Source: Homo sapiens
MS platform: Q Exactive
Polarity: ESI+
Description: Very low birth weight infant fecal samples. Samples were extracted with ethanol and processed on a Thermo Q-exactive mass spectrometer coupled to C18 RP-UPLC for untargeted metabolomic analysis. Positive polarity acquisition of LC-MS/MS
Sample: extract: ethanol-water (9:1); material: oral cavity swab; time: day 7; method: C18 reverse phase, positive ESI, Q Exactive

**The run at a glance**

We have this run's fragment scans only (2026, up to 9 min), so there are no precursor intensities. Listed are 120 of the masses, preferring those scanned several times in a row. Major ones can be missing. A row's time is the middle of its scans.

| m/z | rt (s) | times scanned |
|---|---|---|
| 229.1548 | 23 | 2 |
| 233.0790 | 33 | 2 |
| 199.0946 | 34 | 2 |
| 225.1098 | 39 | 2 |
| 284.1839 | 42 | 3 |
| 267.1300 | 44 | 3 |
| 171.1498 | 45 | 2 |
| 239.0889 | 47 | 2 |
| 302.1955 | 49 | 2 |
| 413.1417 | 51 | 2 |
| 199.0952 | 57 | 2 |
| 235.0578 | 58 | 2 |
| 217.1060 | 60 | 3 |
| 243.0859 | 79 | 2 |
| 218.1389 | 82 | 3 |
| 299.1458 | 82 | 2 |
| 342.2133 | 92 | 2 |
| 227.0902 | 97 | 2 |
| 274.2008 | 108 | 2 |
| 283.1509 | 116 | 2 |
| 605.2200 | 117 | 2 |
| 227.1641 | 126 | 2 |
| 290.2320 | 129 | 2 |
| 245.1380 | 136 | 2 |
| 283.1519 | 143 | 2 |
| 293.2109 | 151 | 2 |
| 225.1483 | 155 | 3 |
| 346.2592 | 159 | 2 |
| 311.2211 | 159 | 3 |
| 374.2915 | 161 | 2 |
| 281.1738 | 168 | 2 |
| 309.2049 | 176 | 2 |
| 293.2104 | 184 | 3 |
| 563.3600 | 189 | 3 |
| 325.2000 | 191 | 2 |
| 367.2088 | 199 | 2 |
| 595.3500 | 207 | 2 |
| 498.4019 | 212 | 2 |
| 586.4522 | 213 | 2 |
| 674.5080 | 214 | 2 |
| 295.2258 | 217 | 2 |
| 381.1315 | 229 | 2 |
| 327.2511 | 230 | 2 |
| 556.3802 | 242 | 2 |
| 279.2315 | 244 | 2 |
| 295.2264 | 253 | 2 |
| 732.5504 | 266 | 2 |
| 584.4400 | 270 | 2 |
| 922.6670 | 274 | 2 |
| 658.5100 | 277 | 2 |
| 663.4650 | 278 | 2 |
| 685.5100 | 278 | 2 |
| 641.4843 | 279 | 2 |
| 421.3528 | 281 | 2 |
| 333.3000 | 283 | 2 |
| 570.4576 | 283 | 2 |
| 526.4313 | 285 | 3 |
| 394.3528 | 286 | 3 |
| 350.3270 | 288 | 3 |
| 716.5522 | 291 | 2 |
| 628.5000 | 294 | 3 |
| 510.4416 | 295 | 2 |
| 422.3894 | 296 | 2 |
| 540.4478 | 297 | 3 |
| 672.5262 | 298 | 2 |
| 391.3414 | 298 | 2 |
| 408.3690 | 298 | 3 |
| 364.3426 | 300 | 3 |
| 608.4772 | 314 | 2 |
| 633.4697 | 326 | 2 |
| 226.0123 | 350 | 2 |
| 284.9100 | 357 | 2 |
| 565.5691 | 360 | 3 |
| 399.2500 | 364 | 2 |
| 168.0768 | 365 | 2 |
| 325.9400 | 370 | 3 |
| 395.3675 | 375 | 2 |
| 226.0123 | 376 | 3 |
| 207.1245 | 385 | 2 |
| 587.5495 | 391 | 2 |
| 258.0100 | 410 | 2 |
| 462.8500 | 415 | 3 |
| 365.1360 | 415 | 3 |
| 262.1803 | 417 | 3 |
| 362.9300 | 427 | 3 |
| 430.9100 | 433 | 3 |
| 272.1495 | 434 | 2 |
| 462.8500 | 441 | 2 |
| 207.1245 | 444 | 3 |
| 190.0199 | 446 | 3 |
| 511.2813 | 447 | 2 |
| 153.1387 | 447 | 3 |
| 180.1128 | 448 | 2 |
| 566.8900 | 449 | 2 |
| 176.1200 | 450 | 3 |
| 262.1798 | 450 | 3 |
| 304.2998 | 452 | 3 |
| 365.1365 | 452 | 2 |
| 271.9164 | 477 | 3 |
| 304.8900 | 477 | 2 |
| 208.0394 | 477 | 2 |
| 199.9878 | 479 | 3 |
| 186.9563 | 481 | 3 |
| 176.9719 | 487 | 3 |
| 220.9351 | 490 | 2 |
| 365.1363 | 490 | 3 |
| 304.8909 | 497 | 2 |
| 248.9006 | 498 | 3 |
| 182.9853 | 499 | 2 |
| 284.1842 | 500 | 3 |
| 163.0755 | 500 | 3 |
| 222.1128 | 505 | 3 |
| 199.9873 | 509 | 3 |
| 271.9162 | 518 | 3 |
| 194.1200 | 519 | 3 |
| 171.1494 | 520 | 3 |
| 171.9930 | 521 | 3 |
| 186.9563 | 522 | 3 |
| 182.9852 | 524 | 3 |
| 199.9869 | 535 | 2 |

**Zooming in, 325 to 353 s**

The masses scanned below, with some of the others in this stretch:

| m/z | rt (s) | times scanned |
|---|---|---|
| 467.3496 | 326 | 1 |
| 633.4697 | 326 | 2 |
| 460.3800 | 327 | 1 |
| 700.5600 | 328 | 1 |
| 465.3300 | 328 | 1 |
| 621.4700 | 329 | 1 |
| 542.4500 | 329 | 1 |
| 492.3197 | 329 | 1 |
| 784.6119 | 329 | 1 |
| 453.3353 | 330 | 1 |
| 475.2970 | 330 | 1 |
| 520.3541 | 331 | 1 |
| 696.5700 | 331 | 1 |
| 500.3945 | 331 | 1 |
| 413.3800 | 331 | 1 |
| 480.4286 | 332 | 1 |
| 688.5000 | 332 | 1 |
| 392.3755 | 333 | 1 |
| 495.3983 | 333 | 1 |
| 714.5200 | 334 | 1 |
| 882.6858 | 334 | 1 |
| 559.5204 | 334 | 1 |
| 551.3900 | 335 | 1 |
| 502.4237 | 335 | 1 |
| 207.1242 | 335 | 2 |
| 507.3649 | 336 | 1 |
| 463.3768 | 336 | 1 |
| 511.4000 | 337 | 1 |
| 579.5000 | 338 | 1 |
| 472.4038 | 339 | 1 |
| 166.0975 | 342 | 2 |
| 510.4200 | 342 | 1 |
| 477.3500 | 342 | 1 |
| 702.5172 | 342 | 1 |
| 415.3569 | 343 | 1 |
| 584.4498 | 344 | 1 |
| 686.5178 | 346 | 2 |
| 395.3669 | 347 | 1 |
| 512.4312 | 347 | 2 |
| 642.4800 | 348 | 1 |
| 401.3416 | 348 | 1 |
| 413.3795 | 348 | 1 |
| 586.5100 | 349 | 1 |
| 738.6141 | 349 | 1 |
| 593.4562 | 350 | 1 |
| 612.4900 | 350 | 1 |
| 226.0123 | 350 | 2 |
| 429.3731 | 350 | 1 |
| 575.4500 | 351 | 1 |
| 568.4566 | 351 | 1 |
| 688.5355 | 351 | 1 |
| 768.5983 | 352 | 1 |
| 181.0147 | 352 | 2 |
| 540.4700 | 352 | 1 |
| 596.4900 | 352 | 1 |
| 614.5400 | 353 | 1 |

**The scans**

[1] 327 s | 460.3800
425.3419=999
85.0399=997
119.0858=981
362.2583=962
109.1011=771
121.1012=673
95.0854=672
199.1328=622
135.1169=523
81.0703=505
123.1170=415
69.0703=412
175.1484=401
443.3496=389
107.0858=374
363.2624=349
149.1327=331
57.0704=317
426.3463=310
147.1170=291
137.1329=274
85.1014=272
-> Ion formula probably C29H50NO3+. Confidence 0.77.
Peak assignments:
  57.0704 C4H9+
  69.0703 C5H9+
  81.0703 C6H9+
  85.1014 C6H13+
  95.0854 C7H11+
  107.0858 C8H11+
  109.1011 C8H13+
  119.0858 C9H11+
  121.1012 C9H13+
  123.1170 C9H15+
  135.1169 C10H15+
  137.1329 C10H17+
  147.1170 C11H15+
  149.1327 C11H17+
  175.1484 C13H19+
  199.1328 C11H19O3+
  425.3419 C29H45O2+ (H2O + NH3 lost)
  443.3496 C29H47O3+ (NH3 lost)

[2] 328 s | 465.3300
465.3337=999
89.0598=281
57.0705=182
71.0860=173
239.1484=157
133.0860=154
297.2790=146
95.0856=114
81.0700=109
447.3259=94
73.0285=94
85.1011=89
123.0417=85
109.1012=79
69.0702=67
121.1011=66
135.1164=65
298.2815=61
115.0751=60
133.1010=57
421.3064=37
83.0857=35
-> Ion formula probably C29H46NaO3+. Another ion of the same compound would help confirm this. Confidence 0.59.
Peak assignments:
  57.0705 C4H9+
  69.0702 C5H9+
  71.0860 C5H11+
  73.0285 C3H5O2+
  81.0700 C6H9+
  83.0857 C6H11+
  85.1011 C6H13+
  95.0856 C7H11+
  109.1012 C8H13+
  115.0751 C6H11O2+
  121.1011 C9H13+
  123.0417 C5H8NaO2+
  133.1010 C10H13+
  135.1164 C10H15+
  297.2790 C19H37O2+ (C10H9NaO lost)
  421.3064 C27H42NaO2+ (C2H4O lost)
  447.3259 C29H44NaO2+ (H2O lost)
  465.3337 C29H46NaO3+ (precursor)

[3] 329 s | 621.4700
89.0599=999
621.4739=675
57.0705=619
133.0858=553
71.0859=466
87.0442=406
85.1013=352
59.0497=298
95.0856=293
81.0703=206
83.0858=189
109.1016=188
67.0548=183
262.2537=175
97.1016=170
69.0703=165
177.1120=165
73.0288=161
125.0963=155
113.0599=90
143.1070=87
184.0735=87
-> Small ions: 143.1070 C8H15O2+, 109.1016 C8H13+, 97.1016 C7H13+, 95.0856 C7H11+, 89.0599 C4H9O2+, 87.0442 C4H7O2+, 85.1013 C6H13+, 83.0858 C6H11+, 81.0703 C6H9+, 73.0288 C3H5O2+, 71.0859 C5H11+, 69.0703 C5H9+, 67.0548 C5H7+, 59.0497 C3H7O+, 57.0705 C4H9+. Often a marker: 89.0599 (polyethylene glycol unit); isomers are possible. Candidate ion formulas, none certain: C35H66NaO7+ 0.11.

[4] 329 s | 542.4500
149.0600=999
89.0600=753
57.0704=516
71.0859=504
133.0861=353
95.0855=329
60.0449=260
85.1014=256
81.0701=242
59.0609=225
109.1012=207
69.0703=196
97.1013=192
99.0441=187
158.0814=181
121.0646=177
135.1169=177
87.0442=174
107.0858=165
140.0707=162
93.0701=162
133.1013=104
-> Small ions: 135.1169 C10H15+, 133.1013 C10H13+, 109.1012 C8H13+, 107.0858 C8H11+, 97.1013 C7H13+, 95.0855 C7H11+, 93.0701 C7H9+, 89.0600 C4H9O2+, 87.0442 C4H7O2+, 85.1014 C6H13+, 81.0701 C6H9+, 71.0859 C5H11+, 69.0703 C5H9+, 60.0449 C2H6NO+, 59.0609 C2H7N2+, 57.0704 C4H9+. Often a marker: 89.0600 (polyethylene glycol unit); isomers are possible.

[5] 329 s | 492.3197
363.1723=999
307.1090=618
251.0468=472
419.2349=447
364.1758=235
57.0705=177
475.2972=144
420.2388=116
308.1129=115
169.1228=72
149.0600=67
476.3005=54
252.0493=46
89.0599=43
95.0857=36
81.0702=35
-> Tentatively bis(2,4-ditert-butylphenyl) hydrogen phosphate, CC(C)(C)c1ccc(OP(=O)(O)Oc2ccc(C(C)(C)C)cc2C(C)(C)C)c(C(C)(C)C)c1 (C28H43O4P, [M+NH4]+). Confidence 0.63. Class: Organic phosphoric acids and derivatives.
Peak assignments:
  57.0705 C4H9+
  251.0468 C12H12O4P+
  307.1090 C16H20O4P+ (C12H27N lost)
  363.1723 C20H28O4P+ (C8H19N lost)
  419.2349 C24H36O4P+ (C4H11N lost)
  475.2972 C28H44O4P+ (NH3 lost)
Possible structures for C28H43O4P [M+NH4]+ (probability):
  bis(2,4-ditert-butylphenyl) hydrogen phosphate, CC(C)(C)c1ccc(OP(=O)(O)Oc2ccc(C(C)(C)C)cc2C(C)(C)C)c(C(C)(C)C)c1, p=0.63
  bis(2,6-ditert-butylphenyl) hydrogen phosphate, CC(C)(C)c1cccc(C(C)(C)C)c1OP(=O)(O)Oc1c(C(C)(C)C)cccc1C(C)(C)C, p=0.04
  bis(3,5-ditert-butylphenyl) hydrogen phosphate, CC(C)(C)c1cc(OP(=O)(O)Oc2cc(C(C)(C)C)cc(C(C)(C)C)c2)cc(C(C)(C)C)c1, p=0.03
  none of these, p=0.30

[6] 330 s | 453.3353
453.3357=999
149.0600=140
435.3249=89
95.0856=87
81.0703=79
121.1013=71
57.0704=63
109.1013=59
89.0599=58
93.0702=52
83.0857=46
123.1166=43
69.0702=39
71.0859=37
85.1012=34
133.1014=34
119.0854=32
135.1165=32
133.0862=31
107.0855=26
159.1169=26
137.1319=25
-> Composition C30H45O3+; not identified further. This scan alone may not settle the call. Confidence 0.96.
Peak assignments:
  57.0704 C4H9+
  69.0702 C5H9+
  71.0859 C5H11+
  81.0703 C6H9+
  83.0857 C6H11+
  85.1012 C6H13+
  93.0702 C7H9+
  95.0856 C7H11+
  107.0855 C8H11+
  109.1013 C8H13+
  119.0854 C9H11+
  121.1013 C9H13+
  123.1166 C9H15+
  133.1014 C10H13+
  135.1165 C10H15+
  137.1319 C10H17+
  149.0600 C9H9O2+
  159.1169 C12H15+
  435.3249 C30H43O2+ (H2O lost)
  453.3357 C30H45O3+ (precursor)

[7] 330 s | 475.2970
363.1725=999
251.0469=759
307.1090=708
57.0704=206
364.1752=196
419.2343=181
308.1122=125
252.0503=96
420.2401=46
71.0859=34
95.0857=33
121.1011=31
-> Likely formula C28H43O4P ([M+H]+, ion C28H44O4P+). Confidence 0.89. Class: Organic phosphoric acids and derivatives.
Peak assignments:
  57.0704 C4H9+
  251.0469 C12H12O4P+
  307.1090 C16H20O4P+ (C12H24 lost)
  363.1725 C20H28O4P+ (C8H16 lost)
  419.2343 C24H36O4P+ (C4H8 lost)

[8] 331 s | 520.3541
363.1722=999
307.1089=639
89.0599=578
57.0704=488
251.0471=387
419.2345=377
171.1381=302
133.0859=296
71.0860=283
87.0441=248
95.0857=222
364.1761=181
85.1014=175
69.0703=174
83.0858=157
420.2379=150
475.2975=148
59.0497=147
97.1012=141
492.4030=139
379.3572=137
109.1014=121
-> Likely formula C30H47O4P ([M+NH4]+, ion C30H51NO4P+). Confidence 0.76.
Peak assignments:
  57.0704 C4H9+
  59.0497 C3H7O+
  69.0703 C5H9+
  71.0860 C5H11+
  83.0858 C6H11+
  85.1014 C6H13+
  95.0857 C7H11+
  97.1012 C7H13+
  109.1014 C8H13+
  251.0471 C12H12O4P+
  307.1089 C16H20O4P+
  363.1722 C20H28O4P+ (C10H23N lost)
  419.2345 C24H36O4P+ (C6H15N lost)
  475.2975 C28H44O4P+ (C2H7N lost)
Possible structures for C30H47O4P [M+NH4]+ (probability):
  bis(2,4-ditert-butylphenyl) ethyl phosphate, CCOP(=O)(Oc1ccc(C(C)(C)C)cc1C(C)(C)C)Oc1ccc(C(C)(C)C)cc1C(C)(C)C, p=0.49
  bis(4-nonylphenyl) hydrogen phosphate, CCCCCCCCCc1ccc(OP(=O)(O)Oc2ccc(CCCCCCCCC)cc2)cc1, p=0.03
  none of these, p=0.48

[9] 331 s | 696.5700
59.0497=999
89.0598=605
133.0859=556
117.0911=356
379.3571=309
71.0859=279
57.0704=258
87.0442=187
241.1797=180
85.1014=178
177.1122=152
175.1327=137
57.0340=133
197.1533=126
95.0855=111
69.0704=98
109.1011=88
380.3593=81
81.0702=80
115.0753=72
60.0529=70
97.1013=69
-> Ion formula probably C39H79NNaO7+. Another ion of the same compound would help confirm this. Confidence 0.69.
Peak assignments:
  57.0340 C3H5O+
  57.0704 C4H9+
  59.0497 C3H7O+
  69.0704 C5H9+
  71.0859 C5H11+
  81.0702 C6H9+
  85.1014 C6H13+
  87.0442 C4H7O2+
  95.0855 C7H11+
  97.1013 C7H13+
  109.1011 C8H13+
  115.0753 C6H11O2+
  117.0911 C6H13O2+
  175.1327 C9H19O3+
  197.1533 C12H21O2+
  241.1797 C14H25O3+

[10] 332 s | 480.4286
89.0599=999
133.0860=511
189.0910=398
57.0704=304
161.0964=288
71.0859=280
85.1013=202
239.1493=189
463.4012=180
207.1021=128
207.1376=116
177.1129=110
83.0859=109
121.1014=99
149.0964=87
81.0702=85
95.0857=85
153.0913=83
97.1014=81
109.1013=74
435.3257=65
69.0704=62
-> Ion formula probably C26H58NO6+. This scan alone may not settle the call. Confidence 0.72.
Peak assignments:
  57.0704 C4H9+
  69.0704 C5H9+
  71.0859 C5H11+
  81.0702 C6H9+
  83.0859 C6H11+
  85.1013 C6H13+
  95.0857 C7H11+
  97.1014 C7H13+
  109.1013 C8H13+
  121.1014 C9H13+
  149.0964 C10H13O+
  153.0913 C9H13O2+
  161.0964 C11H13O+
  207.1376 C13H19O2+
  239.1493 C10H23O6+
  463.4012 C26H55O6+ (NH3 lost)
Possible structures for C26H54O6 [M+NH4]+ (probability):
  CCCCCCCCCCCCCOCC(C)OCC(C)OCC(C)OCCOCCO, p=0.22
  CCCCCCCCCCCCCCOCC(C)OCC(C)OCCOCCOCCO, p=0.03
  none of these, p=0.75

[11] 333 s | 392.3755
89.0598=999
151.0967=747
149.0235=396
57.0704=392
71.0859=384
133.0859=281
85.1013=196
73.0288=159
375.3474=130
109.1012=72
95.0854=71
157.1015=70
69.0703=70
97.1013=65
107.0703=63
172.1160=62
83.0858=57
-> Tentatively 2-[2-(2-hexadecoxyethoxy)ethoxy]ethanol, CCCCCCCCCCCCCCCCOCCOCCOCCO or a related isomer (C22H46O4, [M+NH4]+). Confidence 0.51.
Peak assignments:
  57.0704 C4H9+
  69.0703 C5H9+
  71.0859 C5H11+
  73.0288 C3H5O2+
  83.0858 C6H11+
  85.1013 C6H13+
  95.0854 C7H11+
  97.1013 C7H13+
  107.0703 C4H11O3+
  109.1012 C8H13+
  151.0967 C6H15O4+
  375.3474 C22H47O4+ (NH3 lost)

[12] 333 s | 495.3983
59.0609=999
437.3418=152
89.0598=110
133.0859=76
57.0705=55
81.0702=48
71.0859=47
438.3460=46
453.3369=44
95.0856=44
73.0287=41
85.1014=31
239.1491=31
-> Small ions: 89.0598 C4H9O2+, 59.0609 C2H7N2+, 57.0705 C4H9+.

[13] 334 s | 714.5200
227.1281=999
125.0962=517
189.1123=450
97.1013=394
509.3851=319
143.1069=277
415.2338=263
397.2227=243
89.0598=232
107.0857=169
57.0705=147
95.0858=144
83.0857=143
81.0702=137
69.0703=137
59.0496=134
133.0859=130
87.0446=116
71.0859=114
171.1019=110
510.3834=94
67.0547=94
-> Ion formula probably C39H72NO10+.
Peak assignments:
  57.0705 C4H9+
  59.0496 C3H7O+
  67.0547 C5H7+
  69.0703 C5H9+
  71.0859 C5H11+
  81.0702 C6H9+
  83.0857 C6H11+
  87.0446 C4H7O2+
  95.0858 C7H11+
  97.1013 C7H13+
  107.0857 C8H11+
  125.0962 C8H13O+
  143.1069 C8H15O2+
  171.1019 C9H15O3+
  189.1123 C9H17O4+
  227.1281 C12H19O4+
  397.2227 C21H33O7+
  415.2338 C21H35O8+
  509.3851 C30H53O6+

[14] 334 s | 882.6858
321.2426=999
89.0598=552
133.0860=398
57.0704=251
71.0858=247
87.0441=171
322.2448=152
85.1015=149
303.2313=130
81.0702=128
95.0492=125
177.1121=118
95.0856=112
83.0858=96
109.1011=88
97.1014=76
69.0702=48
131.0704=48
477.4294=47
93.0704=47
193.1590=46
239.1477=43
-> Small ions: 109.1011 C8H13+, 97.1014 C7H13+, 95.0856 C7H11+, 89.0598 C4H9O2+, 87.0441 C4H7O2+, 85.1015 C6H13+, 83.0858 C6H11+, 81.0702 C6H9+, 71.0858 C5H11+, 57.0704 C4H9+. Often a marker: 89.0598 (polyethylene glycol unit); isomers are possible.

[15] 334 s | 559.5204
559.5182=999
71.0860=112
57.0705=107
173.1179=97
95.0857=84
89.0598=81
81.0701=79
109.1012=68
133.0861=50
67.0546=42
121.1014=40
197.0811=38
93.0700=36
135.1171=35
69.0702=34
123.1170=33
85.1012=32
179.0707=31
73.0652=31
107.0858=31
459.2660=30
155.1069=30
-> Ion formula probably C34H68N2NaO2+. Another ion of the same compound would help confirm this. Confidence 0.58.
Peak assignments:
  57.0705 C4H9+
  67.0546 C5H7+
  69.0702 C5H9+
  71.0860 C5H11+
  73.0652 C4H9O+
  81.0701 C6H9+
  85.1012 C6H13+
  93.0700 C7H9+
  95.0857 C7H11+
  107.0858 C8H11+
  109.1012 C8H13+
  121.1014 C9H13+
  123.1170 C9H15+
  135.1171 C10H15+
  155.1069 C9H15O2+
  559.5182 C34H68N2NaO2+ (precursor)

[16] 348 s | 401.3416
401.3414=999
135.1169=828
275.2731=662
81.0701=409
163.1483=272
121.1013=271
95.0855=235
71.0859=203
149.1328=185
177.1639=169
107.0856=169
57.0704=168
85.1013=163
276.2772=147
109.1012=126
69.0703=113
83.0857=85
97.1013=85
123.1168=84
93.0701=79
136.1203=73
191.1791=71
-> Composition C27H45O2+; not identified further. Confidence 1.00.
Peak assignments:
  57.0704 C4H9+
  69.0703 C5H9+
  71.0859 C5H11+
  81.0701 C6H9+
  83.0857 C6H11+
  85.1013 C6H13+
  93.0701 C7H9+
  95.0855 C7H11+
  97.1013 C7H13+
  107.0856 C8H11+
  109.1012 C8H13+
  121.1013 C9H13+
  123.1168 C9H15+
  135.1169 C10H15+
  149.1328 C11H17+
  163.1483 C12H19+
  177.1639 C13H21+
  191.1791 C14H23+
  275.2731 C20H35+ (C7H10O2 lost)
  401.3414 C27H45O2+ (precursor)

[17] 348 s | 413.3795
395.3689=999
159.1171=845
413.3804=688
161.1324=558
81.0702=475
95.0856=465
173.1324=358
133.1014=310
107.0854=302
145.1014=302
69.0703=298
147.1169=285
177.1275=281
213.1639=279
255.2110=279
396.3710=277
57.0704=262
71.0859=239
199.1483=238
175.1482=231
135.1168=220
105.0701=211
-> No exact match. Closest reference: 7alpha-Hydroxycholesterol, CC(C)CCCC(C)C1CCC2C3C(O)C=C4CC(O)CCC4(C)C3CCC12C ([M+H-H2O]+ 385.3465), shifted by +28.0313 (+C2H4). Ion formula C29H49O+. Treat the relationship as a lead only.
Peak assignments:
  57.0704 C4H9+
  69.0703 C5H9+
  71.0859 C5H11+
  81.0702 C6H9+
  95.0856 C7H11+
  105.0701 C8H9+
  107.0854 C8H11+
  133.1014 C10H13+
  135.1168 C10H15+
  145.1014 C11H13+
  147.1169 C11H15+
  159.1171 C12H15+
  161.1324 C12H17+
  173.1324 C13H17+
  175.1482 C13H19+
  177.1275 C12H17O+
  199.1483 C15H19+
  213.1639 C16H21+
  255.2110 C19H27+ (C10H22O lost)
  395.3689 C29H47+ (H2O lost)
  413.3804 C29H49O+ (precursor)

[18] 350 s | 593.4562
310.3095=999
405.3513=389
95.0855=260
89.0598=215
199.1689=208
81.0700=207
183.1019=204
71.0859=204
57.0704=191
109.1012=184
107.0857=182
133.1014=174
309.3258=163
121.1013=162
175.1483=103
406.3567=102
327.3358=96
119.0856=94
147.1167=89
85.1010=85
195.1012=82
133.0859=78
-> Small ions: 147.1167 C11H15+, 133.1014 C10H13+, 121.1013 C9H13+, 119.0856 C9H11+, 109.1012 C8H13+, 107.0857 C8H11+, 95.0855 C7H11+, 89.0598 C4H9O2+, 85.1010 C6H13+, 81.0700 C6H9+, 71.0859 C5H11+, 57.0704 C4H9+. Often a marker: 89.0598 (polyethylene glycol unit); isomers are possible.

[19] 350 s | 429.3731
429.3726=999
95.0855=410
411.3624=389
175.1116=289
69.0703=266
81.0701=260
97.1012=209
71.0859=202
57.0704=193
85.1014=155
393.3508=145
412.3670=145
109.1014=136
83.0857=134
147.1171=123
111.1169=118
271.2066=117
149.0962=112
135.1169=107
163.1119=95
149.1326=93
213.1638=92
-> Likely formula C29H48O2 ([M+H]+, ion C29H49O2+). Confidence 0.97. Class: Steroids and steroid derivatives.
Peak assignments:
  57.0704 C4H9+
  69.0703 C5H9+
  71.0859 C5H11+
  81.0701 C6H9+
  83.0857 C6H11+
  85.1014 C6H13+
  95.0855 C7H11+
  97.1012 C7H13+
  109.1014 C8H13+
  111.1169 C8H15+
  135.1169 C10H15+
  147.1171 C11H15+
  149.0962 C10H13O+
  149.1326 C11H17+
  163.1119 C11H15O+
  175.1116 C12H15O+
  213.1638 C16H21+
  271.2066 C19H27O+ (C10H22O lost)
  393.3508 C29H45+ (2 H2O lost)
  411.3624 C29H47O+ (H2O lost)
  429.3726 C29H49O2+ (precursor)
Possible structures for C29H48O2 [M+H]+ (probability):
  CCC(CCC(C)C1CCC2C3C(=O)C=C4CC(O)CCC4(C)C3CCC12C)C(C)C, p=0.46
  Stigmastane-3,6-dione, CCC(CCC(C)C1CCC2C3CC(=O)C4CC(=O)CCC4(C)C3CCC12C)C(C)C, p=0.08
  CCC(CCC(C)C1CCC2C3C(C=O)=C4CC(O)CCC4(C)C3CCC12C)C(C)C, p=0.04
  CCC(CCC(C)C1CCC2C3C(=O)C(=O)C4CCCCC4(C)C3CCC12C)C(C)C, p=0.03
  none of these, p=0.39

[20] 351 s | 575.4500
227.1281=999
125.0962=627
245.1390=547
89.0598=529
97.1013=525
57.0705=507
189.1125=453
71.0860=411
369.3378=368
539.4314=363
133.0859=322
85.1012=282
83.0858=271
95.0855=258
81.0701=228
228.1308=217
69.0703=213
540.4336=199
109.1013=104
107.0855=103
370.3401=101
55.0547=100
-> Precursor loses 2 H2O to 539.4314. Candidate ion formulas, none certain: C32H63O8+ 0.55. If right, neutral C32H62O8, [M+H]+. Under C32H63O8+: fragment formulas: 539.4314 C32H59O6+, 369.3378 C23H45O3+, 245.1390 C12H21O5+, 227.1281 C12H19O4+, 189.1125 C9H17O4+, 125.0962 C8H13O+, 109.1013 C8H13+, 107.0855 C8H11+, 97.1013 C7H13+, 95.0855 C7H11+, 85.1012 C6H13+, 83.0858 C6H11+, 81.0701 C6H9+, 71.0860 C5H11+, 69.0703 C5H9+, 57.0705 C4H9+, 55.0547 C4H7+.

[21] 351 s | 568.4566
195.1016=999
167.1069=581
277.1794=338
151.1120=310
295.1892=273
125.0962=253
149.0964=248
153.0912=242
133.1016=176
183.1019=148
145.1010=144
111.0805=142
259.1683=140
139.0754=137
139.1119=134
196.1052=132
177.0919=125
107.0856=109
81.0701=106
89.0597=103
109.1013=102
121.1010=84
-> Likely formula C33H58O6 ([M+NH4]+, ion C33H62NO6+). Confidence 0.97.
Peak assignments:
  81.0701 C6H9+
  107.0856 C8H11+
  109.1013 C8H13+
  111.0805 C7H11O+
  121.1010 C9H13+
  125.0962 C8H13O+
  133.1016 C10H13+
  139.0754 C8H11O2+
  139.1119 C9H15O+
  145.1010 C11H13+
  149.0964 C10H13O+
  151.1120 C10H15O+
  153.0912 C9H13O2+
  167.1069 C10H15O2+
  177.0919 C11H13O2+
  183.1019 C10H15O3+
  195.1016 C11H15O3+
  259.1683 C17H23O2+
  277.1794 C17H25O3+
  295.1892 C17H27O4+

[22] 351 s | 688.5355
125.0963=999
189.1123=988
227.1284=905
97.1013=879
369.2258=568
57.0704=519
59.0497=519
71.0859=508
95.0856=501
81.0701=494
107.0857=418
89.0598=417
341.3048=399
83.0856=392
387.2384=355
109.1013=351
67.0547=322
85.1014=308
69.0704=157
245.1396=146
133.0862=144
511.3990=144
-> Ion formula probably C38H74NO9+.
Peak assignments:
  57.0704 C4H9+
  59.0497 C3H7O+
  67.0547 C5H7+
  69.0704 C5H9+
  71.0859 C5H11+
  81.0701 C6H9+
  83.0856 C6H11+
  85.1014 C6H13+
  95.0856 C7H11+
  97.1013 C7H13+
  107.0857 C8H11+
  109.1013 C8H13+
  125.0963 C8H13O+
  189.1123 C9H17O4+
  227.1284 C12H19O4+
  245.1396 C12H21O5+
  341.3048 C21H41O3+
  369.2258 C20H33O6+
  387.2384 C20H35O7+
  511.3990 C30H55O6+ (C8H19NO3 lost)

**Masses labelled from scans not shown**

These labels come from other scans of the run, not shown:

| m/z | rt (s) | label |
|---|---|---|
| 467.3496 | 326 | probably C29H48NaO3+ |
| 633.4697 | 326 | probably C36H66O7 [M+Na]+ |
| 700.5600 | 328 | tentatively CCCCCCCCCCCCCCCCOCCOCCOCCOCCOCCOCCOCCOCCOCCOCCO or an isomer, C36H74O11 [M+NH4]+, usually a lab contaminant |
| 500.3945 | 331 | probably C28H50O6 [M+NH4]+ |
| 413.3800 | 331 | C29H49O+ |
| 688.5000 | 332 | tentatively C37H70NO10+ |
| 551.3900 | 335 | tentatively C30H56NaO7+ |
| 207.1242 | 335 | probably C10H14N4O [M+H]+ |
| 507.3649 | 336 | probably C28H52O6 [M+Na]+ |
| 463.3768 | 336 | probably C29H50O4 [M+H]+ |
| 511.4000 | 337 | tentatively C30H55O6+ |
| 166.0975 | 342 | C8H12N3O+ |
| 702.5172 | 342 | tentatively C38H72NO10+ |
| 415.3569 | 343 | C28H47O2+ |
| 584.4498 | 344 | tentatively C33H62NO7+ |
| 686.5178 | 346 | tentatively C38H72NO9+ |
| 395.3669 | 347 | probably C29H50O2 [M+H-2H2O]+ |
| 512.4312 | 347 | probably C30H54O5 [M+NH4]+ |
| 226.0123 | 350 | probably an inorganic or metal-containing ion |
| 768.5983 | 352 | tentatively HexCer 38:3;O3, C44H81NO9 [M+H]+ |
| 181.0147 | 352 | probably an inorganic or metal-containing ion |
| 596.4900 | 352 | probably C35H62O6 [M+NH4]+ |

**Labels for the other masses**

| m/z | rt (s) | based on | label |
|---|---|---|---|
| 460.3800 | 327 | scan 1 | tentatively C29H50NO3+ |
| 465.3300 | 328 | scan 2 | tentatively C29H46NaO3+ |
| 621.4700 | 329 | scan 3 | unassigned |
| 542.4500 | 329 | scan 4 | unassigned |
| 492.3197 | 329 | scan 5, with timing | probably [M+NH4]+ of the molecule that gives 475.2970 (C28H43O4P) |
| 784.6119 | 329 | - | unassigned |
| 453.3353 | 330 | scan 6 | probably C30H45O3+ |
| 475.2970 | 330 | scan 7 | probably C28H43O4P [M+H]+ |
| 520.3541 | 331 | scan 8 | probably C30H47O4P [M+NH4]+ |
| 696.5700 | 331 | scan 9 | tentatively C39H79NNaO7+ |
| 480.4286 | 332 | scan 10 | tentatively C26H58NO6+ |
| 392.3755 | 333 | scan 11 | tentatively 2-[2-(2-hexadecoxyethoxy)ethoxy]ethanol or an isomer, C22H46O4 [M+NH4]+, usually a lab contaminant |
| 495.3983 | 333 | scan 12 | unassigned |
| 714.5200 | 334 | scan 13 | tentatively C39H72NO10+ |
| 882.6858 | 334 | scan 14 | unassigned |
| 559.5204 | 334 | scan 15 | tentatively C34H68N2NaO2+ |
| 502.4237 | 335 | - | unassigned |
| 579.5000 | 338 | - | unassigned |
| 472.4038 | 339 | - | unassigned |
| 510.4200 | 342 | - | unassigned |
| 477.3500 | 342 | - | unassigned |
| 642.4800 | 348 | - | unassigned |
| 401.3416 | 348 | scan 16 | C27H45O2+ |
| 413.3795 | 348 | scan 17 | C29H49O+ |
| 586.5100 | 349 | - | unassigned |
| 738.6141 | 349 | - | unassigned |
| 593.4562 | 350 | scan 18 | unassigned |
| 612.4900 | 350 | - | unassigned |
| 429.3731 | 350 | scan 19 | probably C29H48O2 [M+H]+ |
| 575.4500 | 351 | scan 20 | unassigned |
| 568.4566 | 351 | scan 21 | probably C33H58O6 [M+NH4]+ |
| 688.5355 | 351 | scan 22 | tentatively C38H74NO9+ |
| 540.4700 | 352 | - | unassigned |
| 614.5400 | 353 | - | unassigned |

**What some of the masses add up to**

- At 330 s, 2 masses probably come from one molecule, C28H43O4P: 475.2970 [M+H]+ and 492.3197 [M+NH4]+.